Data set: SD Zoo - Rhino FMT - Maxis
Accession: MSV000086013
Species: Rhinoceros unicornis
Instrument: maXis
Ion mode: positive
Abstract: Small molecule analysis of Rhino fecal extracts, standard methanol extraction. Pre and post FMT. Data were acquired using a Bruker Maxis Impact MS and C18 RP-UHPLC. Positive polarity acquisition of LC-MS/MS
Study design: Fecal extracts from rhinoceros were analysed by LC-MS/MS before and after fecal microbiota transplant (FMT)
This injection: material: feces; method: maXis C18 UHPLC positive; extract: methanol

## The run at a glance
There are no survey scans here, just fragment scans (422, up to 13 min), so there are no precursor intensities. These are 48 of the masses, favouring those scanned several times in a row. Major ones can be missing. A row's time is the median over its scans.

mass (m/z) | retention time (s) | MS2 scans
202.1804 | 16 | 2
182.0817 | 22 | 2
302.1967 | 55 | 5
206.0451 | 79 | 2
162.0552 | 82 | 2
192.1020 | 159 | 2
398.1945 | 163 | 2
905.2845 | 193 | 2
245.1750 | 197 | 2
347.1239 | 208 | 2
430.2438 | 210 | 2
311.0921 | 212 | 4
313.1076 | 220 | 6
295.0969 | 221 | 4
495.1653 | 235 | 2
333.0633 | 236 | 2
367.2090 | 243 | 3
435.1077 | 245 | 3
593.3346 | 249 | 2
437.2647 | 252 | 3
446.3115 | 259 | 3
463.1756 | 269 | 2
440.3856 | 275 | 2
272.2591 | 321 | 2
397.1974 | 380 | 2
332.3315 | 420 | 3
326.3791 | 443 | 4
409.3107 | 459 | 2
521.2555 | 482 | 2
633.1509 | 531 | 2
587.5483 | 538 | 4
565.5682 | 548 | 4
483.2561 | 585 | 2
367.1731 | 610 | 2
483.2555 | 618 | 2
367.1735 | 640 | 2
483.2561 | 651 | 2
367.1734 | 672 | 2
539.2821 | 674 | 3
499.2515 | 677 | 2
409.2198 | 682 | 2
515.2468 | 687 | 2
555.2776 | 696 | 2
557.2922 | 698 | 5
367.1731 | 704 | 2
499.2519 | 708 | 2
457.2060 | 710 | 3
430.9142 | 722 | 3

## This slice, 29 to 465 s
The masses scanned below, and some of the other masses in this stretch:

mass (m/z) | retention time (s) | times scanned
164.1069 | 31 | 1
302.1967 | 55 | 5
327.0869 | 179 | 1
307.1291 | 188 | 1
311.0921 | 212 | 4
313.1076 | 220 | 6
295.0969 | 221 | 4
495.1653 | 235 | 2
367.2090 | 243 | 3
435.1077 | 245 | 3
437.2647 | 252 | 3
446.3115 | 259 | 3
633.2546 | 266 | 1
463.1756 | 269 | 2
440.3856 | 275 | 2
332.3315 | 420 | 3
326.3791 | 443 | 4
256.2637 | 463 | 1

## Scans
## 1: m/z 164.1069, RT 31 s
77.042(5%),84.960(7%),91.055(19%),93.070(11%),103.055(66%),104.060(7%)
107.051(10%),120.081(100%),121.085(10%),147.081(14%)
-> Likely formula C10H13NO ([M+H]+, ion C10H14NO+). Confidence 0.85.
Assigned peaks: m/z 147.081 C10H11O+ (loss of NH3); m/z 120.081 C8H10N+ (loss of C2H4O); m/z 103.055 C8H7+ (loss of C2H7NO); m/z 93.070 C7H9+ (loss of C3H5NO); m/z 91.055 C7H7+ (loss of C3H7NO)

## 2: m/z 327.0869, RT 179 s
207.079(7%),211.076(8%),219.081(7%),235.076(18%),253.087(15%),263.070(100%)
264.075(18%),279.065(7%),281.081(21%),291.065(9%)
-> Likely formula C18H14O6 ([M+H]+, ion C18H15O6+). Confidence 0.85.
Assigned peaks: m/z 291.065 C18H11O4+ (loss of 2 H2O); m/z 281.081 C17H13O4+ (loss of CH2O2); m/z 279.065 C17H11O4+ (loss of CH4O2); m/z 263.070 C17H11O3+ (loss of CH2O2 + H2O); m/z 253.087 C16H13O3+ (loss of C2H2O3); m/z 235.076 C16H11O2+ (loss of C2H4O4); m/z 219.081 C16H11O+; m/z 211.076 C14H11O2+

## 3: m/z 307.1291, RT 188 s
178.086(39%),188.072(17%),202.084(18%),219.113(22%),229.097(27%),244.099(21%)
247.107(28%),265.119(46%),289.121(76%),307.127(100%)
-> Composition C15H19N2O5+; not identified further. Confidence 0.98.
Assigned peaks: m/z 307.127 C15H19N2O5+ (precursor); m/z 289.121 C15H17N2O4+ (loss of H2O); m/z 265.119 C13H17N2O4+ (loss of C2H2O); m/z 247.107 C13H15N2O3+ (loss of C2H4O2); m/z 244.099 C14H14NO3+ (loss of CH5NO2); m/z 229.097 C13H13N2O2+ (loss of C2H6O3); m/z 219.113 C12H15N2O2+ (loss of C3H4O3); m/z 188.072 C11H10NO2+; m/z 178.086 C10H12NO2+

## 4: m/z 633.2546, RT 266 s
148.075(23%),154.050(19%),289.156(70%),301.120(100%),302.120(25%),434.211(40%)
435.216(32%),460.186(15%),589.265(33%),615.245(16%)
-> Likely formula C33H36N4O9 ([M+H]+, ion C33H37N4O9+). Confidence 0.92. Likely class: Tetrapyrroles and derivatives.
Assigned peaks: m/z 615.245 C33H35N4O8+ (loss of H2O); m/z 589.265 C32H37N4O7+ (loss of CO2); m/z 301.120 C16H17N2O4+; m/z 289.156 C16H21N2O3+; m/z 154.050 C7H8NO3+; m/z 148.075 C9H10NO+

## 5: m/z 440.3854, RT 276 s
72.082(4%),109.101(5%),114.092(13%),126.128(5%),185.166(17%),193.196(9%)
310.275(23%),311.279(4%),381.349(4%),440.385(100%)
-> Ion formula probably C25H50N3O3+. Confidence 0.54.
Assigned peaks: m/z 440.385 C25H50N3O3+ (precursor); m/z 381.349 C23H45N2O2+ (loss of C2H5NO); m/z 310.275 C19H36NO2+; m/z 193.196 C14H25+; m/z 185.166 C10H21N2O+; m/z 126.128 C8H16N+; m/z 114.092 C6H12NO+; m/z 109.101 C8H13+; m/z 72.082 C4H10N+

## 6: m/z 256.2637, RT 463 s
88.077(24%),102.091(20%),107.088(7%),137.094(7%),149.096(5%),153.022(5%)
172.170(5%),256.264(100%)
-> Likely formula C16H33NO ([M+H]+, ion C16H34NO+). Confidence 0.92.
Assigned peaks: m/z 256.264 C16H34NO+ (precursor); m/z 172.170 C10H22NO+ (loss of C6H12); m/z 102.091 C5H12NO+; m/z 88.077 C4H10NO+

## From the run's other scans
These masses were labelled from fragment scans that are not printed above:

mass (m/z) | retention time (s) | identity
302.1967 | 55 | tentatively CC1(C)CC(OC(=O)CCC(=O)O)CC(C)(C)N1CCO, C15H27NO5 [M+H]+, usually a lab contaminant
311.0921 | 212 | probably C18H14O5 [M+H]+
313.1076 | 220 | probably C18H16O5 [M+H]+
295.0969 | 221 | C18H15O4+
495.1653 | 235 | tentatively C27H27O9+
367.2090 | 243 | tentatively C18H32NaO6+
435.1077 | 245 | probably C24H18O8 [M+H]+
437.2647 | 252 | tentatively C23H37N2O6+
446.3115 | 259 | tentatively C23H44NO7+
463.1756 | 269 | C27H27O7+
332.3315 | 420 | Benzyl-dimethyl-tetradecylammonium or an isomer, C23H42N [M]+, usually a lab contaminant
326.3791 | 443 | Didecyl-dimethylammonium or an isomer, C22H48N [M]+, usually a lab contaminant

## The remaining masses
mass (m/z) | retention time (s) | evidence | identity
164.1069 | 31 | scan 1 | probably C10H13NO [M+H]+
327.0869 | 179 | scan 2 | probably C18H14O6 [M+H]+
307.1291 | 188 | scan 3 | C15H19N2O5+
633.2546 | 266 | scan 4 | probably C33H36N4O9 [M+H]+
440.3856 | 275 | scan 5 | tentatively C25H50N3O3+
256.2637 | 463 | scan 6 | probably C16H33NO [M+H]+